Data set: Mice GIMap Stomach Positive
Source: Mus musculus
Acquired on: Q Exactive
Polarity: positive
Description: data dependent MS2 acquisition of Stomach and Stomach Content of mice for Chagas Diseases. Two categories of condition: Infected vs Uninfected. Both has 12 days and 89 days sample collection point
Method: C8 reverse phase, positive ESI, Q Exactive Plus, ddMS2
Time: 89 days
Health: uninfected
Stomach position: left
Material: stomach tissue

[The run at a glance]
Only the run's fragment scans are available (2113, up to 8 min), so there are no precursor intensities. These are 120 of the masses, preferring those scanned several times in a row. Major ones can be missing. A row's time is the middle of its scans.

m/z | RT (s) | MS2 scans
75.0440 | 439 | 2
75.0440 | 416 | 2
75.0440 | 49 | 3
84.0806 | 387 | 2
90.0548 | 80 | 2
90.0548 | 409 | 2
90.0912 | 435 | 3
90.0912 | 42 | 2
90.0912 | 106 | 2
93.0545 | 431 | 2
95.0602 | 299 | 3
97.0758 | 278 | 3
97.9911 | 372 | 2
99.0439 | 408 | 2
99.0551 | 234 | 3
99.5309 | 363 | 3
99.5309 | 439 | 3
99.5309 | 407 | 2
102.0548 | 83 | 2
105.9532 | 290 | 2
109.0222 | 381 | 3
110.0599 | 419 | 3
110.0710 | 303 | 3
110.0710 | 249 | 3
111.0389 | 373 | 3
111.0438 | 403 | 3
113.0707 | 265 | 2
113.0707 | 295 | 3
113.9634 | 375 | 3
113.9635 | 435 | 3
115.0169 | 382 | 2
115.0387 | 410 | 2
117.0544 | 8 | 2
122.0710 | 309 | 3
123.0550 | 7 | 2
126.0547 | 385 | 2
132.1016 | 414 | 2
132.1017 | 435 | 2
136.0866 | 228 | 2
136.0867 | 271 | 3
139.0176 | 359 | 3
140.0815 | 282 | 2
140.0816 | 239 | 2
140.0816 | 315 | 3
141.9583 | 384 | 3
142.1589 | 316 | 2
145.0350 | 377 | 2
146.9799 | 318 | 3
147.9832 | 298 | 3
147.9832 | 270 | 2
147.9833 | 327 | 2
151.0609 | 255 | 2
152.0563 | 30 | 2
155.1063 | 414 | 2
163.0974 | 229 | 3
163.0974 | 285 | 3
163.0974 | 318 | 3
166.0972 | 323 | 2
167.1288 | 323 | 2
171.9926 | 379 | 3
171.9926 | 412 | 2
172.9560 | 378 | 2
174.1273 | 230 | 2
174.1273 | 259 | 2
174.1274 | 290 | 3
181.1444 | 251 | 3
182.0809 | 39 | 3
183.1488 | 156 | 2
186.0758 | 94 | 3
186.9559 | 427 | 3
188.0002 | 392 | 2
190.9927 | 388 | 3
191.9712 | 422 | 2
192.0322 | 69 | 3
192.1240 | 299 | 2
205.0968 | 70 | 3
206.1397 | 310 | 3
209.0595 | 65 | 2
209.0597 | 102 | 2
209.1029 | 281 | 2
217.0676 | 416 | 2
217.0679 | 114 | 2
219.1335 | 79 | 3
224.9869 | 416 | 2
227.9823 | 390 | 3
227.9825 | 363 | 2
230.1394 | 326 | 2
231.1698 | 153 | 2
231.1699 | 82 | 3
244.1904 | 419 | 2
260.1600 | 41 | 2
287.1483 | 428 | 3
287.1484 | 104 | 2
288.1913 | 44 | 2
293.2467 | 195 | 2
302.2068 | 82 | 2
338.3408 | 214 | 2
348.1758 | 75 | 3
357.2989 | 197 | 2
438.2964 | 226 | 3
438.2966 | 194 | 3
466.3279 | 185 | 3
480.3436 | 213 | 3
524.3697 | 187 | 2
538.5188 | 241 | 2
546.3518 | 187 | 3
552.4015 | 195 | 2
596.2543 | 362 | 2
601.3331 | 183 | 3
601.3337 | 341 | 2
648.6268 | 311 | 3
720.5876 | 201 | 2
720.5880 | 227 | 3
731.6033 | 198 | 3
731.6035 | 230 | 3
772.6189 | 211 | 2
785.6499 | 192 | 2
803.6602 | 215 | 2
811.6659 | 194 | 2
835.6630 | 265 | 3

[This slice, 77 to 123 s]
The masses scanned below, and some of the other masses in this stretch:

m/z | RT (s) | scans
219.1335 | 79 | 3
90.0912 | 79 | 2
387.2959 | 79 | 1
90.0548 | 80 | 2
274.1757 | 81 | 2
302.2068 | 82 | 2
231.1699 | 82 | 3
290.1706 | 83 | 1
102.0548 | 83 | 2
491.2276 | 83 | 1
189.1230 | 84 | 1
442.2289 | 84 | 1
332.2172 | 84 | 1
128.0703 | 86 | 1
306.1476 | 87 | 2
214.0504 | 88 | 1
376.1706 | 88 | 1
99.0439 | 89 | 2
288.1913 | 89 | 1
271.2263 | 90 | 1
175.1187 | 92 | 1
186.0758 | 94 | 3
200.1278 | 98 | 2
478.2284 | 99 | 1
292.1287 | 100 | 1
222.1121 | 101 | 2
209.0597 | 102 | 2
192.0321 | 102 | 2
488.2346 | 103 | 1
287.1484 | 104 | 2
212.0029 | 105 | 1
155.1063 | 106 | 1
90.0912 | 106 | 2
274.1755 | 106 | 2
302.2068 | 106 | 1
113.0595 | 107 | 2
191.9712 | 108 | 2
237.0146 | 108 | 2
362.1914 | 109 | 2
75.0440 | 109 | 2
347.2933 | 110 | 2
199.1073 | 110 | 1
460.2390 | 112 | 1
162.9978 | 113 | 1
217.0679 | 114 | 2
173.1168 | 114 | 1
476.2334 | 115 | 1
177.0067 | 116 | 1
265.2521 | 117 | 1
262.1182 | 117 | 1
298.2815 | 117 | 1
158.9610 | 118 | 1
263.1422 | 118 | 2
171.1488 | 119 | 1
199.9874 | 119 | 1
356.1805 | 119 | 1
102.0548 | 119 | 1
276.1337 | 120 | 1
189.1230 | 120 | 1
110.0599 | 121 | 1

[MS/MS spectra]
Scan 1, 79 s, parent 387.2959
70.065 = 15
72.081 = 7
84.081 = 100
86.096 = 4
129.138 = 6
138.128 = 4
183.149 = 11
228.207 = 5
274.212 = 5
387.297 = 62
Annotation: C19H39N4O4+; most likely C19H38N4O4 as [M+H]+. No structure assigned. Likely class: Carboxylic acids and derivatives.
Peaks: 387.297 = precursor; 274.212 = C13H28N3O3+ (C6H11NO lost); 228.207 = C12H26N3O+ (C7H13NO3 lost); 183.149 = C10H19N2O+; 129.138 = C7H17N2+; 84.081 = C5H10N+; 72.081 = C4H10N+; 70.065 = C4H8N+

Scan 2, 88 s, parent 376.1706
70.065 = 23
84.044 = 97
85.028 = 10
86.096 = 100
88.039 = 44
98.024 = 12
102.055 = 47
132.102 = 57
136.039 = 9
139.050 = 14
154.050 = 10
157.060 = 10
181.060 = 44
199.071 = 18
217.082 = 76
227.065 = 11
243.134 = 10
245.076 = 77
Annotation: C15H26N3O8+; most likely C15H25N3O8 as [M+H]+. No structure assigned. Likely class: Polypeptides.
Structure candidates for C15H25N3O8 [M+H]+, most likely first: Asp-Glu-Leu, CC(C)CC(NC(=O)C(CCC(=O)O)NC(=O)C(N)CC(=O)O)C(=O)O (10%); Asp-Glu-Ile, CCC(C)C(NC(=O)C(CCC(=O)O)NC(=O)C(N)CC(=O)O)C(=O)O (7%); Glu-Asp-Ile, CCC(C)C(NC(=O)C(CC(=O)O)NC(=O)C(N)CCC(=O)O)C(=O)O (4%); other (79%)
Peaks: 245.076 = C9H13N2O6+ (C6H13NO2 lost); 243.134 = C11H19N2O4+ (C4H7NO4 lost); 227.065 = C9H11N2O5+ (C6H15NO3 lost); 217.082 = C8H13N2O5+ (C7H13NO3 lost); 199.071 = C8H11N2O4+ (C7H15NO4 lost); 181.060 = C8H9N2O3+ (C7H17NO5 lost); 157.060 = C6H9N2O3+; 154.050 = C7H8NO3+; 139.050 = C6H7N2O2+; 136.039 = C7H6NO2+; 132.102 = C6H14NO2+; 102.055 = C4H8NO2+; 98.024 = C4H4NO2+; 88.039 = C3H6NO2+; 86.096 = C5H12N+; 85.028 = C4H5O2+; 84.044 = C4H6NO+; 70.065 = C4H8N+

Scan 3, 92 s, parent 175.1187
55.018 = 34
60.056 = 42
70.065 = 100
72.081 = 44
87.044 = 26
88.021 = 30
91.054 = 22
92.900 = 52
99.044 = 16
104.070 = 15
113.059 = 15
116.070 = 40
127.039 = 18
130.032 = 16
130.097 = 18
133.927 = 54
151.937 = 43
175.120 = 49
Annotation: C6H15N4O2+; most likely C6H14N4O2 as [M+H]+. No structure assigned.
Structure candidates for C6H14N4O2 [M+H]+, most likely first: Arginine, NC(N)=NCCCC(N)C(=O)O (17%); other (83%)
Peaks: 175.120 = precursor; 130.097 = C5H12N3O+ (CH3NO lost); 116.070 = C5H10NO2+ (CH5N3 lost); 104.070 = C4H10NO2+ (C2H5N3 lost); 87.044 = C4H7O2+ (C2H8N4 lost); 72.081 = C4H10N+ (C2H5N3O2 lost); 70.065 = C4H8N+ (C2H7N3O2 lost); 55.018 = C3H3O+ (C3H12N4O lost)

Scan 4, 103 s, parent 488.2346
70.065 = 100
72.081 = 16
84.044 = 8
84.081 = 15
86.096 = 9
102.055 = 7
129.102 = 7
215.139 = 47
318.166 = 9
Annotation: C20H34N5O9+; most likely C20H33N5O9 as [M+H]+. No structure assigned.
Peaks: 318.166 = C13H24N3O6+ (C7H10N2O3 lost); 215.139 = C10H19N2O3+; 129.102 = C6H13N2O+; 102.055 = C4H8NO2+; 86.096 = C5H12N+; 84.081 = C5H10N+; 84.044 = C4H6NO+; 72.081 = C4H10N+; 70.065 = C4H8N+

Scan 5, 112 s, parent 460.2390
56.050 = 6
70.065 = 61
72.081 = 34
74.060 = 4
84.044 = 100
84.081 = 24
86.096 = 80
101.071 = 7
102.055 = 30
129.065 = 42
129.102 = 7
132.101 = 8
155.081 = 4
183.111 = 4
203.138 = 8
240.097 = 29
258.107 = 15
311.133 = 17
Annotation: C19H34N5O8+; most likely C19H33N5O8 as [M+H]+. No structure assigned.
Peaks: 258.107 = C10H16N3O5+; 240.097 = C10H14N3O4+; 203.138 = C9H19N2O3+; 132.101 = C6H14NO2+; 129.102 = C6H13N2O+; 129.065 = C5H9N2O2+; 102.055 = C4H8NO2+; 101.071 = C4H9N2O+; 86.096 = C5H12N+; 84.081 = C5H10N+; 84.044 = C4H6NO+; 74.060 = C3H8NO+; 72.081 = C4H10N+; 70.065 = C4H8N+; 56.050 = C3H6N+

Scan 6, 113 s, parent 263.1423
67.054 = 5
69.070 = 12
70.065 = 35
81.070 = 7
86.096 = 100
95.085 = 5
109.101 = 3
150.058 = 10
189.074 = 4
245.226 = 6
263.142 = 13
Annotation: C11H23N2O3S+; most likely C11H22N2O3S as [M+H]+. No structure assigned.
Structure candidates for C11H22N2O3S [M+H]+, most likely first: Leu-met, CSCCC(NC(=O)C(N)CC(C)C)C(=O)O (17%); H-Ile-Met-OH, CCC(C)C(N)C(=O)NC(CCSC)C(=O)O (7%); other (76%)
Peaks: 263.142 = precursor; 150.058 = C5H12NO2S+ (C6H11NO lost); 95.085 = C7H11+ (C4H12N2O3S lost); 86.096 = C5H12N+ (C6H11NO3S lost); 81.070 = C6H9+ (C5H14N2O3S lost); 70.065 = C4H8N+ (C7H15NO3S lost); 69.070 = C5H9+ (C6H14N2O3S lost); 67.054 = C5H7+ (C6H16N2O3S lost)

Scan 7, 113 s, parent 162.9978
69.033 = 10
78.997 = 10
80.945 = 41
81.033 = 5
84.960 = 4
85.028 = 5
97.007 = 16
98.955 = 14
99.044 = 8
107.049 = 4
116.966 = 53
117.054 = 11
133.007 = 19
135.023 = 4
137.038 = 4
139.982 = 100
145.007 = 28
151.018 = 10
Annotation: Reads as inorganic or metal-containing ion. A better scan would help confirm this.

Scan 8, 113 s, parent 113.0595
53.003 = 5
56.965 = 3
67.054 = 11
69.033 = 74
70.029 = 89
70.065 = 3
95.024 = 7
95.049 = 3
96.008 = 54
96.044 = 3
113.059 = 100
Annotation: Ion formula probably C6H9O2+. Possibly formed in the source.

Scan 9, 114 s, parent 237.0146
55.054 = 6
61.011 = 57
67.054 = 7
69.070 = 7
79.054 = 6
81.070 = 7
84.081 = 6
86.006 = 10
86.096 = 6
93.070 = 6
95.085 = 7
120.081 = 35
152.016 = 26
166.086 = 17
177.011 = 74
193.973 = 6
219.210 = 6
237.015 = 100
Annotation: Tentatively 2-(4,5-dihydro-1,3-thiazol-2-yl)-1,3-benzothiazol-6-ol, Oc1ccc2nc(C3=NCCS3)sc2c1 (C10H8N2OS2, [M+H]+).
Structure candidates for C10H8N2OS2 [M+H]+, most likely first: 2-(4,5-dihydro-1,3-thiazol-2-yl)-1,3-benzothiazol-6-ol, Oc1ccc2nc(C3=NCCS3)sc2c1 (50%); 2-(4,5-dihydro-1,3-thiazol-2-yl)-1,2-benzothiazol-3-one, O=c1c2ccccc2sn1C1=NCCS1 (4%); 2-(4,5-dihydro-1,3-thiazol-2-yl)-1,3-benzothiazol-4-ol, Oc1cccc2sc(C3=NCCS3)nc12 (4%); other (42%)
Peaks: 237.015 = precursor; 177.011 = C8H5N2OS+ (C2H4S lost); 152.016 = C7H6NOS+ (C3H3NS lost); 86.006 = C3H4NS+ (C7H5NOS lost); 79.054 = C6H7+ (C4H2N2OS2 lost); 61.011 = C2H5S+ (C8H4N2OS lost)

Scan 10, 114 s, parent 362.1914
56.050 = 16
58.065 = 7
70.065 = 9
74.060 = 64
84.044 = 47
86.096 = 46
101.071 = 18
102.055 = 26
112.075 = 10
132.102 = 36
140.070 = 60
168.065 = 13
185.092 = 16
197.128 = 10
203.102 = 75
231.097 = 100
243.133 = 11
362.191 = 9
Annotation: C15H28N3O7+; most likely C15H27N3O7 as [M+H]+. No structure assigned. Likely class: Polypeptides.
Structure candidates for C15H27N3O7 [M+H]+, most likely first: Thr-Glu-Leu, CC(C)CC(NC(=O)C(CCC(=O)O)NC(=O)C(N)C(C)O)C(=O)O (25%); Thr-Glu-Ile, CCC(C)C(NC(=O)C(CCC(=O)O)NC(=O)C(N)C(C)O)C(=O)O (9%); other (66%)
Peaks: 362.191 = precursor; 243.133 = C11H19N2O4+ (C4H9NO3 lost); 231.097 = C9H15N2O5+ (C6H13NO2 lost); 203.102 = C8H15N2O4+ (C7H13NO3 lost); 197.128 = C10H17N2O2+ (C5H11NO5 lost); 185.092 = C8H13N2O3+ (C7H15NO4 lost); 168.065 = C8H10NO3+ (C7H18N2O4 lost); 140.070 = C7H10NO2+; 132.102 = C6H14NO2+; 112.075 = C6H10NO+; 102.055 = C4H8NO2+; 101.071 = C4H9N2O+; 86.096 = C5H12N+; 84.044 = C4H6NO+; 74.060 = C3H8NO+; 70.065 = C4H8N+; 58.065 = C3H8N+; 56.050 = C3H6N+

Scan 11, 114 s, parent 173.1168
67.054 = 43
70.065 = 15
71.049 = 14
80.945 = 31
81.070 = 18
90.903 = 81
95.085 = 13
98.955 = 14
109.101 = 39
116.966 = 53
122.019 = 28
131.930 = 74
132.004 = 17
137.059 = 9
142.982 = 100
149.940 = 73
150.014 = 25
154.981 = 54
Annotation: Neutral losses: CH2O2 + H2O to 109.101. By mass alone: 109.101 C8H13+, 95.085 C7H11+, 81.070 C6H9+, 71.049 C4H7O+, 67.054 C5H7+.

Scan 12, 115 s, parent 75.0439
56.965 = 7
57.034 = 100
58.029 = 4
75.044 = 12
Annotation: C3H7O2+; most likely C3H6O2 as [M+H]+. No structure assigned.
Structure candidates, most likely first: propionate, CCC(=O)O as [M+H]+ (21%); Reuterin, O=CCCO as [M+H]+ (13%); Hydroxyacetone, CC(=O)CO as [M+H]+ (11%); Glycerol, OCC(O)CO as [M+H-H2O]+ (5%); other (50%)
Peaks: 75.044 = precursor; 57.034 = C3H5O+ (H2O lost)

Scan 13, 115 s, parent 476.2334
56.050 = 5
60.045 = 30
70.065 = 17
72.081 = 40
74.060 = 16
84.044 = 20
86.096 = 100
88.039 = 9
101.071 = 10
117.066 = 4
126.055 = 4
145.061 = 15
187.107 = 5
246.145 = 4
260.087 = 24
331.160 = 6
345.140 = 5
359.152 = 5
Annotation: C19H34N5O9+; most likely C19H33N5O9 as [M+H]+. No structure assigned. A better scan would help confirm this.
Peaks: 345.140 = C13H21N4O7+ (C6H13NO2 lost); 331.160 = C13H23N4O6+ (C6H11NO3 lost); 260.087 = C9H14N3O6+; 246.145 = C10H20N3O4+; 187.107 = C8H15N2O3+; 145.061 = C5H9N2O3+; 126.055 = C6H8NO2+; 117.066 = C4H9N2O2+; 101.071 = C4H9N2O+; 88.039 = C3H6NO2+; 86.096 = C5H12N+; 84.044 = C4H6NO+; 74.060 = C3H8NO+; 72.081 = C4H10N+; 70.065 = C4H8N+; 60.045 = C2H6NO+; 56.050 = C3H6N+

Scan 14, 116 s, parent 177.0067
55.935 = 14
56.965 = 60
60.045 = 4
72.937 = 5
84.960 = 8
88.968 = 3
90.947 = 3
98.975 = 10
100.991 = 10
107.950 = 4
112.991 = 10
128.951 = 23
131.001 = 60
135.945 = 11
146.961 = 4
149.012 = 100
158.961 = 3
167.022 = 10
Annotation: Reads as inorganic or metal-containing ion.

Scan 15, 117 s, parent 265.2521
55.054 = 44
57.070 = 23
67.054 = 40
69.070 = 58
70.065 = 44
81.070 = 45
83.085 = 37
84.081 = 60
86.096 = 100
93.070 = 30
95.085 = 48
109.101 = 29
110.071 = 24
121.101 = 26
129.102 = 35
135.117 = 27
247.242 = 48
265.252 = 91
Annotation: Neutral losses: H2O to 247.242. By mass alone: 135.117 C10H15+, 121.101 C9H13+, 109.101 C8H13+, 95.085 C7H11+, 93.070 C7H9+, 83.085 C6H11+, 81.070 C6H9+, 69.070 C5H9+, 67.054 C5H7+, 57.070 C4H9+, 55.054 C4H7+.

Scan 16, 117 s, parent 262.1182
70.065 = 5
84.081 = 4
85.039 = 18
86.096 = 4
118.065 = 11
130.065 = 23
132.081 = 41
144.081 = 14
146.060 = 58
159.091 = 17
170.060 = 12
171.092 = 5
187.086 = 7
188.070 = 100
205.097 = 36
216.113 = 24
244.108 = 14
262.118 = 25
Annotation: [M+H]+ of C13H15N3O3; a weak lead is Glycyl-tryptophan, NCC(=O)NC(Cc1c[nH]c2ccccc12)C(=O)O or something close to it.
Peaks: 262.118 = precursor; 244.108 = C13H14N3O2+ (H2O lost); 216.113 = C12H14N3O+ (CH2O2 lost); 205.097 = C11H13N2O2+ (C2H3NO lost); 188.070 = C11H10NO2+ (C2H6N2O lost); 187.086 = C11H11N2O+ (C2H5NO2 lost); 171.092 = C11H11N2+ (C2H5NO3 lost); 170.060 = C11H8NO+ (C2H8N2O2 lost); 159.091 = C10H11N2+ (C3H5NO3 lost); 146.060 = C9H8NO+ (C4H8N2O2 lost); 144.081 = C10H10N+ (C3H6N2O3 lost); 132.081 = C9H10N+ (C4H6N2O3 lost); 130.065 = C9H8N+ (C4H8N2O3 lost); 118.065 = C8H8N+ (C5H8N2O3 lost); 85.039 = C3H5N2O+ (C10H11NO2 lost); 70.065 = C4H8N+ (C9H8N2O3 lost)

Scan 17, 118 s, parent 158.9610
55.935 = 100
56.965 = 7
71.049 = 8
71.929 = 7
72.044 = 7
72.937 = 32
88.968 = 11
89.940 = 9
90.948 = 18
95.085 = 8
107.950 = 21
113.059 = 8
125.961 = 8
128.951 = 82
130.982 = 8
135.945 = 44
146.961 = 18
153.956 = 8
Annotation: Reads as inorganic or metal-containing ion.

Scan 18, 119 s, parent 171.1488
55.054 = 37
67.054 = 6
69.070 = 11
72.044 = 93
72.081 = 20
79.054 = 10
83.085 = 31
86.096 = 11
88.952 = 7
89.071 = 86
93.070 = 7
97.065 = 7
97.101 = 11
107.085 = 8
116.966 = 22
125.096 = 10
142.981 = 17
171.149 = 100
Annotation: C9H19N2O+; most likely C9H18N2O as [M+H]+. No structure assigned.
Structure candidates for C9H18N2O [M+H]+, most likely first: 3-Cyclohexyl-1,1-dimethylurea, CN(C)C(=O)NC1CCCCC1 (36%); other (64%)
Peaks: 171.149 = precursor; 125.096 = C8H13O+ (CH6N2 lost); 107.085 = C8H11+; 97.101 = C7H13+ (C2H6N2O lost); 97.065 = C6H9O+ (C3H10N2 lost); 93.070 = C7H9+; 89.071 = C3H9N2O+ (C6H10 lost); 86.096 = C5H12N+ (C4H7NO lost); 83.085 = C6H11+ (C3H8N2O lost); 79.054 = C6H7+; 72.081 = C4H10N+ (C5H9NO lost); 72.044 = C3H6NO+ (C6H13N lost); 69.070 = C5H9+ (C4H10N2O lost); 67.054 = C5H7+ (C4H12N2O lost); 55.054 = C4H7+ (C5H12N2O lost)

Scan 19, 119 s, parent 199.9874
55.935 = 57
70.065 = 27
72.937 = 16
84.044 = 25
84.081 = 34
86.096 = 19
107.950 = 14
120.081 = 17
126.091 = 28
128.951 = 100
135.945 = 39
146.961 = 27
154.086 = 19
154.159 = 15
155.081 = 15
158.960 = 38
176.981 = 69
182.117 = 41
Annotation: Reads as iron adduct ion (FeC5H8N2O3+).

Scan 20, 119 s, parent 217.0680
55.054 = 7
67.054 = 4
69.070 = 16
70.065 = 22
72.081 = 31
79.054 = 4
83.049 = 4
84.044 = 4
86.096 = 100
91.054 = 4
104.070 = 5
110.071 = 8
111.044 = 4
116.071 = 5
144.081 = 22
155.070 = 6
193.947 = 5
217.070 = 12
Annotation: By mass alone: 144.081 C10H10N+, 110.071 C5H8N3+, 70.065 C4H8N+, 55.054 C4H7+. Possible markers: 70.065 (proline immonium).

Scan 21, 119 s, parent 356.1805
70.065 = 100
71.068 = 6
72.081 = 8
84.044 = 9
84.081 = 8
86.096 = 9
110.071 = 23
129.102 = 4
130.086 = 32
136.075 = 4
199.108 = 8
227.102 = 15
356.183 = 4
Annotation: C16H26N3O6+; most likely C16H25N3O6 as [M+H]+. No structure assigned.
Peaks: 356.183 = precursor; 227.102 = C10H15N2O4+ (C6H11NO2 lost); 199.108 = C9H15N2O3+ (C7H11NO3 lost); 136.075 = C8H10NO+; 130.086 = C6H12NO2+; 110.071 = C5H8N3+; 86.096 = C5H12N+; 84.081 = C5H10N+; 84.044 = C4H6NO+; 72.081 = C4H10N+; 70.065 = C4H8N+

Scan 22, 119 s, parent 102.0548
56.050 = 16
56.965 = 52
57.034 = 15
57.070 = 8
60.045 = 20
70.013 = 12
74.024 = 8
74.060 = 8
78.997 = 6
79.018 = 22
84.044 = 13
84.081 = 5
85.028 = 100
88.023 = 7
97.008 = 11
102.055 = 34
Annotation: C4H8NO2+; most likely C4H7NO2 as [M+H]+. No structure assigned.
Structure candidates for C4H7NO2 [M+H]+, most likely first: Acetoacetamide, CC(=O)CC(N)=O (19%); other (81%)
Peaks: 102.055 = precursor; 85.028 = C4H5O2+ (NH3 lost); 84.044 = C4H6NO+ (H2O lost); 74.060 = C3H8NO+ (CO lost); 74.024 = C2H4NO2+ (C2H4 lost); 60.045 = C2H6NO+ (C2H2O lost); 57.034 = C3H5O+ (CH3NO lost); 56.050 = C3H6N+ (CH2O2 lost)

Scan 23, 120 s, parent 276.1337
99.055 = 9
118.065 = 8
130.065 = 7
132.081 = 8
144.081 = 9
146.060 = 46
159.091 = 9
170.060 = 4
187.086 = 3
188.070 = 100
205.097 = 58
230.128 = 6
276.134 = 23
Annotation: Likely Alanyl-tryptophan, CC(N)C(=O)NC(Cc1c[nH]c2ccccc12)C(=O)O or a close isomer (C14H17N3O3, [M+H]+).
Peaks: 276.134 = precursor; 230.128 = C13H16N3O+ (CH2O2 lost); 205.097 = C11H13N2O2+ (C3H5NO lost); 188.070 = C11H10NO2+ (C3H8N2O lost); 170.060 = C11H8NO+ (C3H10N2O2 lost); 159.091 = C10H11N2+ (C4H7NO3 lost); 146.060 = C9H8NO+ (C5H10N2O2 lost); 144.081 = C10H10N+ (C4H8N2O3 lost); 132.081 = C9H10N+ (C5H8N2O3 lost); 130.065 = C9H8N+ (C5H10N2O3 lost); 118.065 = C8H8N+ (C6H10N2O3 lost); 99.055 = C4H7N2O+ (C10H11NO2 lost)

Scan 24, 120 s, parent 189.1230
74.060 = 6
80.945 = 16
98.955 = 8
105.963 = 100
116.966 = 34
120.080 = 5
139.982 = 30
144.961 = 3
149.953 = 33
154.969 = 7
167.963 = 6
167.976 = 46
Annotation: The ion is C8H17N2O3+. A better scan would help confirm this. Some main peaks are unassigned, so the spectrum may be mixed.

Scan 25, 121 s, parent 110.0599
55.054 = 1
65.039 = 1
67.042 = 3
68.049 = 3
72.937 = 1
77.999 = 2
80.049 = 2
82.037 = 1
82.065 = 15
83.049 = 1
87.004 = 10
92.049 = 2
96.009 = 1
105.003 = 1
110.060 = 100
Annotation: Ion formula probably C6H8NO+.
Peaks: 110.060 = precursor; 92.049 = C6H6N+ (H2O lost); 82.065 = C5H8N+ (CO lost); 80.049 = C5H6N+ (CH2O lost); 68.049 = C4H6N+ (C2H2O lost); 65.039 = C5H5+ (CH3NO lost); 55.054 = C4H7+ (C2HNO lost)

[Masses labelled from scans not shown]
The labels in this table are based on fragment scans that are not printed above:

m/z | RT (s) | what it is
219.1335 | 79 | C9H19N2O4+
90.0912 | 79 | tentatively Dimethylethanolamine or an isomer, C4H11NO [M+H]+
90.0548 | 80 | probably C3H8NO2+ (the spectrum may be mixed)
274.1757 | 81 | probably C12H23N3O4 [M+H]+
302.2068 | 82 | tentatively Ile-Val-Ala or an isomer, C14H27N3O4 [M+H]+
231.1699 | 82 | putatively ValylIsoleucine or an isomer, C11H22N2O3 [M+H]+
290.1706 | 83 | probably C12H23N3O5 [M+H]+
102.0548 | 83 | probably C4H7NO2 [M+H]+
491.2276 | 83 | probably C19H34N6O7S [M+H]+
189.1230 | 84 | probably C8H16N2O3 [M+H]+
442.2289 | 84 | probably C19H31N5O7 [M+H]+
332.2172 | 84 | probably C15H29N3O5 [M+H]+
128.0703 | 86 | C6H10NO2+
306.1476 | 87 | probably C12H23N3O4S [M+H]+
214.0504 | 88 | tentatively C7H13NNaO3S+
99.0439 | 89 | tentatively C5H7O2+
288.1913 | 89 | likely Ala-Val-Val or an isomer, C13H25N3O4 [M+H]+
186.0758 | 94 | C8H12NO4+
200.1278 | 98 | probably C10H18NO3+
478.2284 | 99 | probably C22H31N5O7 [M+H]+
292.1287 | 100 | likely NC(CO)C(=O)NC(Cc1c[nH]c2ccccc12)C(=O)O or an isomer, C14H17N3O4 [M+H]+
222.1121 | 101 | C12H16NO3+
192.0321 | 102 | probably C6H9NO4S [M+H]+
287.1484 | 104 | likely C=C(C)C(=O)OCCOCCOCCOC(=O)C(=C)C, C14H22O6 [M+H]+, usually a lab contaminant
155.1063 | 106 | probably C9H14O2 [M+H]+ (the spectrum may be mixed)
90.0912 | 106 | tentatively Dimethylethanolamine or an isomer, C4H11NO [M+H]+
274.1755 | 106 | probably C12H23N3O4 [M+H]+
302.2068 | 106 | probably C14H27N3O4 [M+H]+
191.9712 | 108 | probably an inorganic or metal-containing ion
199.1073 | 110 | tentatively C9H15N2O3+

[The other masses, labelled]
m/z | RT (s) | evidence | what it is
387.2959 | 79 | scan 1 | probably C19H38N4O4 [M+H]+
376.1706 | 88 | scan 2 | probably C15H25N3O8 [M+H]+
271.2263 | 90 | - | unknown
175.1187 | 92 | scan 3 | probably C6H14N4O2 [M+H]+
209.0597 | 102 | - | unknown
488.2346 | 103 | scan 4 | probably C20H33N5O9 [M+H]+
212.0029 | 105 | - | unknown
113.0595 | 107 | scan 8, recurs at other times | tentatively C6H9O2+ (perhaps background, or a peak's tail)
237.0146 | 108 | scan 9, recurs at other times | tentatively 2-(4,5-dihydro-1,3-thiazol-2-yl)-1,3-benzothiazol-6-ol, C10H8N2OS2 [M+H]+ (perhaps background, or a peak's tail)
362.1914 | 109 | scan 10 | probably C15H27N3O7 [M+H]+
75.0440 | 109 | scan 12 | probably C3H6O2 [M+H]+
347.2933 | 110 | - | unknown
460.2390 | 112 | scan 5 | probably C19H33N5O8 [M+H]+
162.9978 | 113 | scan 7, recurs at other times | probably an inorganic or metal-containing ion (perhaps background, or a peak's tail)
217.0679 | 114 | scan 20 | unknown
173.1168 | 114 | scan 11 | unknown
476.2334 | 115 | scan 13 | probably C19H33N5O9 [M+H]+
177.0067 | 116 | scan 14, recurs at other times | probably an inorganic or metal-containing ion (perhaps background, or a peak's tail)
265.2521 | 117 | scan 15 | unknown
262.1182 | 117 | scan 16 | tentatively Glycyl-tryptophan or an isomer, C13H15N3O3 [M+H]+
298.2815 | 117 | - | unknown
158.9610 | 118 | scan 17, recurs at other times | probably an inorganic or metal-containing ion (perhaps background, or a peak's tail)
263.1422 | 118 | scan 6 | probably C11H22N2O3S [M+H]+
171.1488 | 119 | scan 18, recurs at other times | probably C9H18N2O [M+H]+ (perhaps background, or a peak's tail)
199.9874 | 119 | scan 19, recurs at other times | probably an iron adduct ion (perhaps background, or a peak's tail)
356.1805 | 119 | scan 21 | probably C16H25N3O6 [M+H]+
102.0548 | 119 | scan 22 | probably C4H7NO2 [M+H]+
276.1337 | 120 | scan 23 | likely Alanyl-tryptophan or an isomer, C14H17N3O3 [M+H]+
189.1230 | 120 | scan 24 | probably C8H17N2O3+ (the spectrum may be mixed)
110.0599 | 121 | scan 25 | tentatively C6H8NO+